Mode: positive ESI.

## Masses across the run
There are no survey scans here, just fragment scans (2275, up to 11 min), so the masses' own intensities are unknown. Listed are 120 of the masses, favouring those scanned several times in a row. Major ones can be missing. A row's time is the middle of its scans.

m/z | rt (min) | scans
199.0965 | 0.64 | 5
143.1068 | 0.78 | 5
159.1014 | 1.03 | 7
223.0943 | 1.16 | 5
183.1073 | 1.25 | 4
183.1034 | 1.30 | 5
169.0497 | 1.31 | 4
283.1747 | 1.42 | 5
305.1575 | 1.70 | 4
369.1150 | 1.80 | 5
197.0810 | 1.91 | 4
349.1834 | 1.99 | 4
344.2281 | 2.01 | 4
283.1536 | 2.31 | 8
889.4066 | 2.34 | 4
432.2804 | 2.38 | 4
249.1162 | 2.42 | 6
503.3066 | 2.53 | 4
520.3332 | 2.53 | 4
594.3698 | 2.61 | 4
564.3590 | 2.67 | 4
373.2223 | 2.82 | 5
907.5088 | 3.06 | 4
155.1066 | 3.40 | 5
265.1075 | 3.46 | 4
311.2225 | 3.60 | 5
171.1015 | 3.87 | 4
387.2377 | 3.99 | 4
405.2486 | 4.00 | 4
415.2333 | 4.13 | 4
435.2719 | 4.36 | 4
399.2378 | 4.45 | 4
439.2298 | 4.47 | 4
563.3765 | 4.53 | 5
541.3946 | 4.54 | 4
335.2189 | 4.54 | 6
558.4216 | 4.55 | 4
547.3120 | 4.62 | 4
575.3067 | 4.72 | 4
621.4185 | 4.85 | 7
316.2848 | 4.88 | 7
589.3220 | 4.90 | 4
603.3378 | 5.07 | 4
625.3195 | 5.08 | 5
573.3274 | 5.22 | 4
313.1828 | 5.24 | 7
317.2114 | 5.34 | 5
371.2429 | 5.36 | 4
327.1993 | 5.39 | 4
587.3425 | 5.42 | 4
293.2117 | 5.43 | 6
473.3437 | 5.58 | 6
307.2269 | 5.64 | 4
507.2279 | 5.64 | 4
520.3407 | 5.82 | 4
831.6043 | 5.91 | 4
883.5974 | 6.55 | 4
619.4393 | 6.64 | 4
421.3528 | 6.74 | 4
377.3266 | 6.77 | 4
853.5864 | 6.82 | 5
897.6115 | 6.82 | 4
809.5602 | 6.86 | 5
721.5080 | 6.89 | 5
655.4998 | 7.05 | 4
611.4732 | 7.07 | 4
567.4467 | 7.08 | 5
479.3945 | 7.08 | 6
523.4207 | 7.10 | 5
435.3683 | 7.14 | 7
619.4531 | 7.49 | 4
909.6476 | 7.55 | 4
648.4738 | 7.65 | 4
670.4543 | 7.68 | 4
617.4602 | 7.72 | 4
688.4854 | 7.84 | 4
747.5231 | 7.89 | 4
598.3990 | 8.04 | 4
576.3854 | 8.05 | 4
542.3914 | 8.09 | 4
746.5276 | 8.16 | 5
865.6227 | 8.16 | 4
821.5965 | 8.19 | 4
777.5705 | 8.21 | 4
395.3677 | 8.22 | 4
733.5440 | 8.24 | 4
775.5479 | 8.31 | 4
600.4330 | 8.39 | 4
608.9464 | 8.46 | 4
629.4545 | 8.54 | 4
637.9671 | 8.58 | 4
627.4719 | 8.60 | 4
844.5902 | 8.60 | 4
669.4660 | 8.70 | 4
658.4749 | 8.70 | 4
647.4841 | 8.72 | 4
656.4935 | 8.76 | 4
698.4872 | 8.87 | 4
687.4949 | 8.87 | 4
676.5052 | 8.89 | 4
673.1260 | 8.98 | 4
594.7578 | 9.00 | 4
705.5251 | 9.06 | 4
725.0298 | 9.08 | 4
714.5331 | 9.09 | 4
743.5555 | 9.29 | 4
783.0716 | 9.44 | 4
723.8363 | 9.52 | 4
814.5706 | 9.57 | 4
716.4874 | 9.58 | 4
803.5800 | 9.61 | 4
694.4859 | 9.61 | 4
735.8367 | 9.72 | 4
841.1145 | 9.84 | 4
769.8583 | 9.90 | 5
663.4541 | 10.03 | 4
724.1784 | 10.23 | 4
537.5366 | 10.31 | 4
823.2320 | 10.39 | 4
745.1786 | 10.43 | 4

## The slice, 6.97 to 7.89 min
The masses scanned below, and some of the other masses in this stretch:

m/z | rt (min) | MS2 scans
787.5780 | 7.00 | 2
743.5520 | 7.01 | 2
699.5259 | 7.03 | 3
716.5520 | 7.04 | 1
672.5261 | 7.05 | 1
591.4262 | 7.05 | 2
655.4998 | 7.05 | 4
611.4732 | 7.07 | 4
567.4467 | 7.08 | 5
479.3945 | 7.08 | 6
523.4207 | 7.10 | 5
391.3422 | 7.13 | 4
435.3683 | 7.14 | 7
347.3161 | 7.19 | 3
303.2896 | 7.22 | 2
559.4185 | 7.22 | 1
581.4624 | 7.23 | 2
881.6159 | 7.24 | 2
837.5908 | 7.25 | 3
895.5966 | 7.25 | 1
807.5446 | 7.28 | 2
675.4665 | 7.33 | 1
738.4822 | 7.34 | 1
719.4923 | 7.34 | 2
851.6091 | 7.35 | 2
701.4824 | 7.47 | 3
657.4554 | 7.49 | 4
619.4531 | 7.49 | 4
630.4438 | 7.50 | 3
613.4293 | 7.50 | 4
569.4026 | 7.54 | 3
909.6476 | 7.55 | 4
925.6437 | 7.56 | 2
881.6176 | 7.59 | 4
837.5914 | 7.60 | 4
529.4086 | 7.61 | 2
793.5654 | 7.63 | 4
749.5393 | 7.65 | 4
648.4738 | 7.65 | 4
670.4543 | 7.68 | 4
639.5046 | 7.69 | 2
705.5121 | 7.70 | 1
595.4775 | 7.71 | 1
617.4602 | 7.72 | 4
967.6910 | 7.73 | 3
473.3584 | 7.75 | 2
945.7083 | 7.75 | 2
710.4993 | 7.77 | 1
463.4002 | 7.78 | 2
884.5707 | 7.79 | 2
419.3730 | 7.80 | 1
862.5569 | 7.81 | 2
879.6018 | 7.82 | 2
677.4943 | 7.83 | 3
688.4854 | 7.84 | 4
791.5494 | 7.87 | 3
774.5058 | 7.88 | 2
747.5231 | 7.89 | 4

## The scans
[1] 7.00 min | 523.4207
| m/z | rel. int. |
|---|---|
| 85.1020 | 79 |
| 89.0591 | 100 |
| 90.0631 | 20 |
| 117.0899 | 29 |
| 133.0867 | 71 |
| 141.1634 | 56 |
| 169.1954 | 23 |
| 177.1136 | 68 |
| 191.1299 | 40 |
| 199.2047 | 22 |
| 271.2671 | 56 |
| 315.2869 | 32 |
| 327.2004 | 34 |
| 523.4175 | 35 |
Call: C28H59O8+; most likely C28H58O8 as [M+H]+. No structure assigned. This scan alone may not settle the call.
Ranked candidates for C28H58O8 [M+H]+: CCCCCCCCCCCCCCOCCOCCOCCOCCOCCOCCOCCO: 28%; CC(C)(C)OCCCCCCCCCCCCOCCOCCOCCOCCOCCOCCO: 3%; none of these: 69%
Peak formulas, by exact mass: 523.4175 precursor; 327.2004 C14H31O8+; 199.2047 C13H27O+; 169.1954 C12H25+; 141.1634 C10H21+; 85.1020 C6H13+

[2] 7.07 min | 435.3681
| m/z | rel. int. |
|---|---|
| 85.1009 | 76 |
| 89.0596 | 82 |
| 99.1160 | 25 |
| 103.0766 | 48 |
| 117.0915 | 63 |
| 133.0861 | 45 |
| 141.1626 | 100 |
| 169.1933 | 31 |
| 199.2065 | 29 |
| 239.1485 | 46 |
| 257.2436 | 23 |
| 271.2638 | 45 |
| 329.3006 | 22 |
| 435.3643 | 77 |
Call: Fragments with one fitting formula: 133.0861 C6H13O3+, 117.0915 C6H13O2+, 89.0596 C4H9O2+, 85.1009 C6H13+. Possible markers: 133.0861 (polyethylene glycol unit), 89.0596 (polyethylene glycol unit).

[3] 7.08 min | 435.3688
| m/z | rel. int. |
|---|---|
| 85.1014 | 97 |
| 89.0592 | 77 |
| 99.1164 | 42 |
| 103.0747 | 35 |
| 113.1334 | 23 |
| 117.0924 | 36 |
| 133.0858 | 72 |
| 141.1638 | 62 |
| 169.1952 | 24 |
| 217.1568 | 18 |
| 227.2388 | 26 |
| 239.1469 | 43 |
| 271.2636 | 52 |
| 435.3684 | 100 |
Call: C24H51O6+; most likely C24H50O6 as [M+H]+. No structure assigned. Class: Organooxygen compounds.
Ranked candidates for C24H50O6 [M+H]+: CCCCCCCCCCCCCCOCCOCCOCCOCCOCCO: 38%; CCCCCCCCOCCOCCOCCOCCOCCOCCCCCC: 7%; CCCCCCCOCCOCCOCCOCCOCCOCCCCCCC: 5%; CCCCCCCCCCCCOCC(C)OCC(C)OCCOCCOCCO: 3%; none of these: 47%
Peak formulas, by exact mass: 435.3684 precursor; 271.2636 C17H35O2+; 169.1952 C12H25+; 141.1638 C10H21+; 113.1334 C8H17+; 103.0747 C5H11O2+; 99.1164 C7H15+; 85.1014 C6H13+

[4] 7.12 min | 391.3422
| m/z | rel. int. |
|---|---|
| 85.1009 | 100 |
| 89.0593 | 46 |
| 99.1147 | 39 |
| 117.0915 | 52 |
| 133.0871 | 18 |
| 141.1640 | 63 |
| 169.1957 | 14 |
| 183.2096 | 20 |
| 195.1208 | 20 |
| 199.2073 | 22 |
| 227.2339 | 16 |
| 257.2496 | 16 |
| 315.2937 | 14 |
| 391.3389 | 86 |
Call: Ranked ion formulas (unconfirmed): C22H47O5+, score 0.59. If right, neutral C22H46O5, [M+H]+. Assuming C22H47O5+: assigned ions: 169.1957 C12H25+, 141.1640 C10H21+, 117.0915 C6H13O2+, 85.1009 C6H13+.

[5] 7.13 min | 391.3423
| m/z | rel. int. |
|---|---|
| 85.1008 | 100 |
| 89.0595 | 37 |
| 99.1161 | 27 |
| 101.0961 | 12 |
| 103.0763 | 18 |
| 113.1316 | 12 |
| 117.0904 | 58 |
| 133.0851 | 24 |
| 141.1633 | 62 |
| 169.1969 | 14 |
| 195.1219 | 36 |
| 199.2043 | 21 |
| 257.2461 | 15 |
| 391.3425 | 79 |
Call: C22H47O5+; most likely C22H46O5 as [M+H]+. No structure assigned. Class: Organooxygen compounds.
Ranked candidates for C22H46O5 [M+H]+: 2-[2-[2-(2-tetradecoxyethoxy)ethoxy]ethoxy]ethanol, CCCCCCCCCCCCCCOCCOCCOCCOCCO: 21%; CCCCCCCCCCOCC(C)OCC(C)OCC(C)OCC(C)O: 4%; none of these: 75%
Peak formulas, by exact mass: 195.1219 C8H19O5+; 141.1633 C10H21+; 117.0904 C6H13O2+; 113.1316 C8H17+; 103.0763 C5H11O2+; 101.0961 C6H13O+; 99.1161 C7H15+; 85.1008 C6H13+

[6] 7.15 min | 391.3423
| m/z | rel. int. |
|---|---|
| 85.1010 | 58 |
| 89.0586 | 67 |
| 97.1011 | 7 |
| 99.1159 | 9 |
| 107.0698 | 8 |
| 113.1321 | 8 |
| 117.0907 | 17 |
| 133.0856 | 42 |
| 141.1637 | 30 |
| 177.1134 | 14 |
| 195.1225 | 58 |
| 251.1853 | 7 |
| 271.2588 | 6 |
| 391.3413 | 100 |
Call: C22H47O5+; most likely C22H46O5 as [M+H]+. No structure assigned. Class: Organooxygen compounds.
Ranked candidates for C22H46O5 [M+H]+: 2-[2-[2-(2-tetradecoxyethoxy)ethoxy]ethoxy]ethanol, CCCCCCCCCCCCCCOCCOCCOCCOCCO: 48%; none of these: 52%
Peak formulas, by exact mass: 391.3413 precursor; 251.1853 C12H27O5+; 195.1225 C8H19O5+; 141.1637 C10H21+; 117.0907 C6H13O2+; 113.1321 C8H17+; 107.0698 C4H11O3+; 99.1159 C7H15+; 97.1011 C7H13+; 85.1010 C6H13+

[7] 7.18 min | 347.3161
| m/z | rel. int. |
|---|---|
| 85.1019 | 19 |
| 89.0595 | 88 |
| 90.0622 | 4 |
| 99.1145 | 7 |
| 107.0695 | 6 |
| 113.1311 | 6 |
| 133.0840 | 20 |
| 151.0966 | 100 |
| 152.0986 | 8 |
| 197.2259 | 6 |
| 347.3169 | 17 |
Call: Likely 2-[2-(2-tetradecoxyethoxy)ethoxy]ethanol, CCCCCCCCCCCCCCOCCOCCOCCO or a close isomer (C20H42O4, [M+H]+). Class: Organooxygen compounds.
Peak formulas, by exact mass: 347.3169 precursor; 197.2259 C14H29+; 151.0966 C6H15O4+; 107.0695 C4H11O3+; 85.1019 C6H13+

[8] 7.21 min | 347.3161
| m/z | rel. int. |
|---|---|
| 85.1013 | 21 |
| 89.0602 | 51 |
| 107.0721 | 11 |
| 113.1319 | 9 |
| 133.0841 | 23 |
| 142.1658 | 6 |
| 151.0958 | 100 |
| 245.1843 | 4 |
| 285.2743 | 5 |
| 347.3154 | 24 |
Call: C20H43O4+; most likely C20H42O4 as [M+H]+. No structure assigned. This scan alone may not settle the call.
Ranked candidates for C20H42O4 [M+H]+: 2-[2-(2-tetradecoxyethoxy)ethoxy]ethanol, CCCCCCCCCCCCCCOCCOCCOCCO: 35%; 1-[2-[2-(2-hexoxyethoxy)ethoxy]ethoxy]octane, CCCCCCCCOCCOCCOCCOCCCCCC: 3%; none of these: 62%
Peak formulas, by exact mass: 347.3154 precursor; 151.0958 C6H15O4+; 113.1319 C8H17+; 85.1013 C6H13+

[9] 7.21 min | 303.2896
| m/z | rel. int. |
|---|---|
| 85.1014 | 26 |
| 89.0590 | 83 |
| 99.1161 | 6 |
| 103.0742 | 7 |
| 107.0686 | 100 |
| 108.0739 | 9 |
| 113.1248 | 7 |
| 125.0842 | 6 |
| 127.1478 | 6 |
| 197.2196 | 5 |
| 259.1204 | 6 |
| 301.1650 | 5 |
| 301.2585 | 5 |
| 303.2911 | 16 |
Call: Tentative composition C18H39O3+. This scan alone may not settle the call.
Ranked candidates for C18H38O3 [M+H]+: 2-(2-tetradecoxyethoxy)ethanol, CCCCCCCCCCCCCCOCCOCCO: 10%; 2-methoxy-3-tetradecoxypropan-1-ol, CCCCCCCCCCCCCCOCC(CO)OC: 6%; 2-(2-tetradecan-4-yloxyethoxy)ethanol, CCCCCCCCCCC(CCC)OCCOCCO: 5%; 2-(2-tetradecan-7-yloxyethoxy)ethanol, CCCCCCCC(CCCCCC)OCCOCCO: 3%; 2-[2-(8-ethyldodecan-6-yloxy)ethoxy]ethanol, CCCCCC(CC(CC)CCCC)OCCOCCO: 3%; none of these: 73%
Peak formulas, by exact mass: 303.2911 precursor; 127.1478 C9H19+; 99.1161 C7H15+; 85.1014 C6H13+

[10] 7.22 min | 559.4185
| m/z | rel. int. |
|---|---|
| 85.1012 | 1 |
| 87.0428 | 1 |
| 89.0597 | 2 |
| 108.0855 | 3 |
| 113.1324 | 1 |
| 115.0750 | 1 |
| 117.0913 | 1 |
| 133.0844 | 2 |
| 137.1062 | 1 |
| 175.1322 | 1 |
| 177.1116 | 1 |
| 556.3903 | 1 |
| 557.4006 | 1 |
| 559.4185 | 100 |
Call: Tentative composition C29H60NaO8+. This scan alone may not settle the call.

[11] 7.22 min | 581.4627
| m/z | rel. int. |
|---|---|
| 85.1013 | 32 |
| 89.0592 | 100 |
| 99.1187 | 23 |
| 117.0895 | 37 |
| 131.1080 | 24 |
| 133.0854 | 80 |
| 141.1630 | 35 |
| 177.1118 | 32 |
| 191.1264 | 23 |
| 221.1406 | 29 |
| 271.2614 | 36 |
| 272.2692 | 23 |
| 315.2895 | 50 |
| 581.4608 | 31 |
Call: Tentative composition C31H65O9+. This scan alone may not settle the call.
Ranked candidates for C31H64O9 [M+H]+: CCCCCCCCCCCCCCCOCCOCCOCCOCCOCCOCCOCCOCCO: 10%; CCCCCCCCCCCCOCC(C)OCC(C)OCC(C)OCCOCCOCCOCCOCCO: 6%; CCCCCCCCCCCCOCCOCCOCCOCCOCCOCCOCCOCCOC(C)C: 3%; CCCCCCCCCCCCCCOCC(C)OCCOCCOCCOCCOCCOCCOCCO: 3%; none of these: 78%
Peak formulas, by exact mass: 581.4608 precursor; 315.2895 C19H39O3+; 141.1630 C10H21+; 85.1013 C6H13+

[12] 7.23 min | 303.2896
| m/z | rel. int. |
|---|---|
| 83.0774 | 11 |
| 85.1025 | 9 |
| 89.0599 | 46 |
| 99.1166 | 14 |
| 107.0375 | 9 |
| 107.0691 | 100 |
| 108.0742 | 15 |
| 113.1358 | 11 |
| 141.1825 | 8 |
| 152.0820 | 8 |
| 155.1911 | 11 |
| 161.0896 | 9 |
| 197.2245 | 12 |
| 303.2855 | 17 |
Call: Tentative composition C18H39O3+. This scan alone may not settle the call.

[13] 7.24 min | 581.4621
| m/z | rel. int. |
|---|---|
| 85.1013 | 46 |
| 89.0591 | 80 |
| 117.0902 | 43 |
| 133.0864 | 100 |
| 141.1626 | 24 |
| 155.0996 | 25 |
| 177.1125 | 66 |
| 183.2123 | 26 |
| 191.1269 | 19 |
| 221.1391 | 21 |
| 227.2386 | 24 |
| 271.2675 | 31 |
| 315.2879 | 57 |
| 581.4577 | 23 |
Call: C31H65O9+; most likely C31H64O9 as [M+H]+. No structure assigned. Class: Organooxygen compounds.
Peak formulas, by exact mass: 581.4577 precursor; 315.2879 C19H39O3+; 191.1269 C9H19O4+; 117.0902 C6H13O2+; 85.1013 C6H13+

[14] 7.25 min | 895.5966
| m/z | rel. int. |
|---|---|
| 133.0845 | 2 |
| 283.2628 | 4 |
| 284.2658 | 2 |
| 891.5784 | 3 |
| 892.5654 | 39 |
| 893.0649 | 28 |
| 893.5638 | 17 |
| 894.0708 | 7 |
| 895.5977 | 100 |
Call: Tentative composition C44H88NaO16+. This ion alone may not settle the call.

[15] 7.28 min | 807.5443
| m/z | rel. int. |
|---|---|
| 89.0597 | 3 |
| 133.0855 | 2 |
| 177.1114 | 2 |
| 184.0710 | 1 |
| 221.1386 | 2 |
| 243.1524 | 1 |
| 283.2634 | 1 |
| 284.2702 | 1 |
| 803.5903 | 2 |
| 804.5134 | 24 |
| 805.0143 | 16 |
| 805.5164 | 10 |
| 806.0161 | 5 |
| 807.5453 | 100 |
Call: Tentative composition C40H80NaO14+. This ion alone may not settle the call.

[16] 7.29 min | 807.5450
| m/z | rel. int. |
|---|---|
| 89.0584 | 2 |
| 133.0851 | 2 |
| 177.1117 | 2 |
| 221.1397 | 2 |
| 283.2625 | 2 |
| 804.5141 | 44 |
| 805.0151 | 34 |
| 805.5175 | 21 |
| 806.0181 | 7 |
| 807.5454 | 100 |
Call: Tentative composition C40H80NaO14+. This ion alone may not settle the call.

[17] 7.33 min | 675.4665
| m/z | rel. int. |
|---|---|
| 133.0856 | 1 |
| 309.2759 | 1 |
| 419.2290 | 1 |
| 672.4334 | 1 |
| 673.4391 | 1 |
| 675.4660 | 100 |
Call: Tentative composition C34H68NaO11+. This scan alone may not settle the call.

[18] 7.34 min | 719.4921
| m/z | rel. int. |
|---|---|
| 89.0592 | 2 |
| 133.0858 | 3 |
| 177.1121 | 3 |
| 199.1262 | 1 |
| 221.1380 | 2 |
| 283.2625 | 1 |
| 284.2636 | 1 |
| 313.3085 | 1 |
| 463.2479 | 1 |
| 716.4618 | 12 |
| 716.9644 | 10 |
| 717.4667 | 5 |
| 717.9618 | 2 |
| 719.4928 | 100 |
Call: Tentative composition C36H72NaO12+.

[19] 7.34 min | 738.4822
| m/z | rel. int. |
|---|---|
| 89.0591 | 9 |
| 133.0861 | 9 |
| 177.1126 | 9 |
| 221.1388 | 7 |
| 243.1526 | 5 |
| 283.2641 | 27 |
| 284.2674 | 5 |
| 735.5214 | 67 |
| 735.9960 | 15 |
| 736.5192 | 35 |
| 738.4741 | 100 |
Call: Fragments with one fitting formula: 133.0861 C6H13O3+, 89.0591 C4H9O2+.

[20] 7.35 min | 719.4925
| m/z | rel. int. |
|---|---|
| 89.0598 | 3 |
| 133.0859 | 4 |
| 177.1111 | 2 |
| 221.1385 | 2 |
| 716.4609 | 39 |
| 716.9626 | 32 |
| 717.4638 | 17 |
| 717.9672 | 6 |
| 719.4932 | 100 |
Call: Tentative composition C36H72NaO12+.

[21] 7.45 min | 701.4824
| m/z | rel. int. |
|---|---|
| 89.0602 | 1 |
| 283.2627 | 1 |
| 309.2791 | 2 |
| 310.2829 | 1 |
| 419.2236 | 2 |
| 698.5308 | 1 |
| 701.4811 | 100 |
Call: Likely CCCCCCCCC=CCCCCCCCC(=O)OCCOCCOCCOCCOCCOCCOCCOCCOCCO or a close isomer (C36H70O11, [M+Na]+).
Peak formulas, by exact mass: 701.4811 precursor; 419.2236 C18H36NaO9+; 309.2791 C20H37O2+; 283.2627 C18H35O2+; 89.0602 C4H9O2+

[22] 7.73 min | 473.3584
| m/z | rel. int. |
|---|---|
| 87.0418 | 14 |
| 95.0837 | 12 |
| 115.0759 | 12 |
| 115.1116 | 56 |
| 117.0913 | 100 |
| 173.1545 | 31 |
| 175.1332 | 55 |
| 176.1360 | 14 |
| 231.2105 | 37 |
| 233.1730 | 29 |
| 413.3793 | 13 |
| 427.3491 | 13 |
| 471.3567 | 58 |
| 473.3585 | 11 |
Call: Fragments with one fitting formula: 117.0913 C6H13O2+, 115.1116 C7H15O+, 115.0759 C6H11O2+.

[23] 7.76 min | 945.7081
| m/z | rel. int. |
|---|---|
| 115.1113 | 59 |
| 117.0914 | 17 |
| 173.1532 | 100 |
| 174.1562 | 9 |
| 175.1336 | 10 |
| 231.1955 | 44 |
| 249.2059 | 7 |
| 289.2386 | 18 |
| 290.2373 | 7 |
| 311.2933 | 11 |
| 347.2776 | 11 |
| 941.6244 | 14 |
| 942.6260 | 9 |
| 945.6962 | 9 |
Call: Tentative composition C49H101O16+. Class: Organooxygen compounds.
Ranked candidates for C49H100O16 [M+H]+: CCCCOC(C)COC(C)COC(C)COC(C)COC(C)COC(C)COC(C)COC(C)COC(C)COC(C)COC(C)COC(C)COC(C)COC(C)COC(C)CO: 11%; CCCCOCC(C)OCC(C)OCC(C)OCC(C)OCC(C)OCC(C)OCC(C)OCC(C)OCC(C)OCC(C)OCC(C)OCC(C)OCC(C)OCC(C)OCC(C)O (in silico): 7%; CC(C)COC(C)COC(C)COC(C)COC(C)COC(C)COC(C)COC(C)COC(C)COC(C)COC(C)COC(C)COC(C)COC(C)COC(C)COC(C)CO: 6%; none of these: 76%
Peak formulas, by exact mass: 347.2776 C19H39O5+; 311.2933 C20H39O2+; 289.2386 C16H33O4+; 249.2059 C13H29O4+; 231.1955 C13H27O3+; 175.1336 C9H19O3+; 173.1532 C10H21O2+; 117.0914 C6H13O2+; 115.1113 C7H15O+

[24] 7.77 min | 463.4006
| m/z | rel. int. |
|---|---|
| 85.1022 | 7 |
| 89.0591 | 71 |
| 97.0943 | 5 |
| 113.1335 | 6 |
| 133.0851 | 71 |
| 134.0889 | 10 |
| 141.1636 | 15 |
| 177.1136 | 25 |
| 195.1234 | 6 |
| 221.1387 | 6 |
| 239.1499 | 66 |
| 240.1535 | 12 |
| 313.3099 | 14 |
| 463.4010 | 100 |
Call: C26H55O6+; most likely C26H54O6 as [M+H]+. No structure assigned. This scan alone may not settle the call.
Ranked candidates for C26H54O6 [M+H]+: 2-[2-[2-[2-(2-hexadecoxyethoxy)ethoxy]ethoxy]ethoxy]ethanol, CCCCCCCCCCCCCCCCOCCOCCOCCOCCOCCO: 28%; CCCCCCCCCCOCCOCCOCCOCCOCCOCCCCCC: 3%; none of these: 69%
Peak formulas, by exact mass: 463.4010 precursor; 313.3099 C20H41O2+; 239.1499 C10H23O6+; 195.1234 C8H19O5+; 141.1636 C10H21+

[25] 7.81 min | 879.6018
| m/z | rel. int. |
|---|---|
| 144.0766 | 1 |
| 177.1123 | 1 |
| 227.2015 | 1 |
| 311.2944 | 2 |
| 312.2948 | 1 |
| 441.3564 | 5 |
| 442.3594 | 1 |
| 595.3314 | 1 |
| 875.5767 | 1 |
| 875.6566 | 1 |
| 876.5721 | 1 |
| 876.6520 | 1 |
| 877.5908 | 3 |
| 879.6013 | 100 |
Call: Tentative composition C44H88NaO15+. This ion alone may not settle the call.

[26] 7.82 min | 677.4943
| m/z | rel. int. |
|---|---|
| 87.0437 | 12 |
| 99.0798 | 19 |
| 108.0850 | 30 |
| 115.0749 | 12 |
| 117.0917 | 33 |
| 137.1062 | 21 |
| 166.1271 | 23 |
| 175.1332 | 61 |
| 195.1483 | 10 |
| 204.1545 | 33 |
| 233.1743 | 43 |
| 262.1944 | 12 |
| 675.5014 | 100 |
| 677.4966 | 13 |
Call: Fragments with one fitting formula: 117.0917 C6H13O2+, 87.0437 C4H7O2+.

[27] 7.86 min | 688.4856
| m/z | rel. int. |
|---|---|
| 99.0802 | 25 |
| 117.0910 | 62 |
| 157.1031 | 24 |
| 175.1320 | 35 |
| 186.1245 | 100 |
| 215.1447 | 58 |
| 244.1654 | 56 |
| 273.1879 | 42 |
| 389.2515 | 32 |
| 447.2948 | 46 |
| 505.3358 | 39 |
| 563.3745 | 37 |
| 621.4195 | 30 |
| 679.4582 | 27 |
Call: Fragments with one fitting formula: 117.0910 C6H13O2+.

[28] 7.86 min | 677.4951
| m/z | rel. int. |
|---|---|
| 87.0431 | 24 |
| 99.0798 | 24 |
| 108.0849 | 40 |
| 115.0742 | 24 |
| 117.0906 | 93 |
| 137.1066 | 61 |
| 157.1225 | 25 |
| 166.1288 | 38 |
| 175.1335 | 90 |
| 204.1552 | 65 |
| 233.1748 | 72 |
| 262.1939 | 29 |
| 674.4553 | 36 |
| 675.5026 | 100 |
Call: Fragments with one fitting formula: 157.1225 C9H17O2+, 137.1066 C8H13N2+.

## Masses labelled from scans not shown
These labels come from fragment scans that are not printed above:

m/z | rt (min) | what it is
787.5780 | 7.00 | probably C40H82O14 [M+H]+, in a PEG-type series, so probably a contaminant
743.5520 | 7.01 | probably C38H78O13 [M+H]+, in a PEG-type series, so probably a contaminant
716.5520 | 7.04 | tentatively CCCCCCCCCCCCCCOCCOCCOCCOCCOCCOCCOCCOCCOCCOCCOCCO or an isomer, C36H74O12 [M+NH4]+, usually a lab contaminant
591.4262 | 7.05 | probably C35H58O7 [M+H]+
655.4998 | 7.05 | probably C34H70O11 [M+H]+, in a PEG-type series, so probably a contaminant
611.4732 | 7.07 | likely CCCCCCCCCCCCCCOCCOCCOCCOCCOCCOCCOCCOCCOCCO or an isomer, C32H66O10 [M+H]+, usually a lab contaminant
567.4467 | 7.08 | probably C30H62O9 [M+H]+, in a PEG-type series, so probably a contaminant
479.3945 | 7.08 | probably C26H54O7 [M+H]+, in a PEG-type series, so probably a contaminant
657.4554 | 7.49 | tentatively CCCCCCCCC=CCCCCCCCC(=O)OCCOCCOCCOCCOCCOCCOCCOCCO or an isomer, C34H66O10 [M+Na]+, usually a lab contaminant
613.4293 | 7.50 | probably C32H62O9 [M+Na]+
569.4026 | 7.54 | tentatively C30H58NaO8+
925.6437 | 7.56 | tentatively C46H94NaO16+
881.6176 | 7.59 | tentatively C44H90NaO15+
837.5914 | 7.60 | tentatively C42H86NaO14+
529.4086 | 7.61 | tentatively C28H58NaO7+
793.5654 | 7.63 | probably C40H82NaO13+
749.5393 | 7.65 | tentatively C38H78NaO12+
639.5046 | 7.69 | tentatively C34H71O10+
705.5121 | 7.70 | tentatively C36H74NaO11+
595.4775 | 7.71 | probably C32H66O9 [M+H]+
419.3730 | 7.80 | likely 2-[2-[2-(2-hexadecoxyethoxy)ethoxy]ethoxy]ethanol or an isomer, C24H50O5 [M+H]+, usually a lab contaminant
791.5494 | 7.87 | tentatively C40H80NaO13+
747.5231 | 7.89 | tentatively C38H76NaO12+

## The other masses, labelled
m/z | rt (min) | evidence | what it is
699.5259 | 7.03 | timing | probably [M+H]+ of the molecule that gives 716.5520 (C36H74O12), usually a lab contaminant
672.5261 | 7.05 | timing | probably [M+NH4]+ of the molecule that gives 655.4998 (C34H70O11), in a PEG-type series, so probably a contaminant
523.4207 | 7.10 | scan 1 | probably C28H58O8 [M+H]+, in a PEG-type series, so probably a contaminant
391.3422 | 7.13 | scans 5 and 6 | probably C22H46O5 [M+H]+, in a PEG-type series, so probably a contaminant
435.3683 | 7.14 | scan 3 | probably C24H50O6 [M+H]+, in a PEG-type series, so probably a contaminant
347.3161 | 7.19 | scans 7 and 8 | likely 2-[2-(2-tetradecoxyethoxy)ethoxy]ethanol or an isomer, C20H42O4 [M+H]+, usually a lab contaminant
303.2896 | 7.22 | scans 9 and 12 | tentatively C18H39O3+, in a PEG-type series, so probably a contaminant
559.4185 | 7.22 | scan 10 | tentatively C29H60NaO8+
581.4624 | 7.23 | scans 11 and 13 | probably C31H64O9 [M+H]+
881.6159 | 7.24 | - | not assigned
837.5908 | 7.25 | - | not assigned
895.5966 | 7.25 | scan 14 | tentatively C44H88NaO16+
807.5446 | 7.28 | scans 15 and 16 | tentatively C40H80NaO14+
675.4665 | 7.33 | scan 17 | tentatively C34H68NaO11+
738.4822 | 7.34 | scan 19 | not assigned
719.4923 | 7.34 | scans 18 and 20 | tentatively C36H72NaO12+
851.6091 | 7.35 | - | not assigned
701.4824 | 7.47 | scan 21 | likely CCCCCCCCC=CCCCCCCCC(=O)OCCOCCOCCOCCOCCOCCOCCOCCOCCO or an isomer, C36H70O11 [M+Na]+, usually a lab contaminant
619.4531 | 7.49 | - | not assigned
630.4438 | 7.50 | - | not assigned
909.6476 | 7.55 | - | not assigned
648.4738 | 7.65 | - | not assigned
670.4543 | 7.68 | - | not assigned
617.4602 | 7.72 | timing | probably [M+Na]+ of the molecule that gives 595.4775 (C32H66O9)
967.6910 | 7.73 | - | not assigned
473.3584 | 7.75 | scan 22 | not assigned
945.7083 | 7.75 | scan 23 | tentatively C49H101O16+
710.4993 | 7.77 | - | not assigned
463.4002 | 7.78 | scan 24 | probably C26H54O6 [M+H]+
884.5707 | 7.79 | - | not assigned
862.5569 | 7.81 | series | probably a PEG-type polymer or detergent, one of a series with steps of C2H4O
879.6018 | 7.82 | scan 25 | tentatively C44H88NaO15+
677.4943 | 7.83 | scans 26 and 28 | not assigned
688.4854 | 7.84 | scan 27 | not assigned
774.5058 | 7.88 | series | probably a PEG-type polymer or detergent, one of a series with steps of C2H4O

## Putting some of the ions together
- At 7.04 min, 2 masses probably come from one molecule, tentatively CCCCCCCCCCCCCCOCCOCCOCCOCCOCCOCCOCCOCCOCCOCCOCCO or an isomer (C36H74O12), usually a lab contaminant: 716.5520 [M+NH4]+ and 699.5259 [M+H]+.
- At 7.05 min, 2 masses probably come from one molecule, C34H70O11, in a PEG-type series, so probably a contaminant: 655.4998 [M+H]+ and 672.5261 [M+NH4]+.
- At 7.71 min, 2 masses probably come from one molecule, C32H66O9: 595.4775 [M+H]+ and 617.4602 [M+Na]+.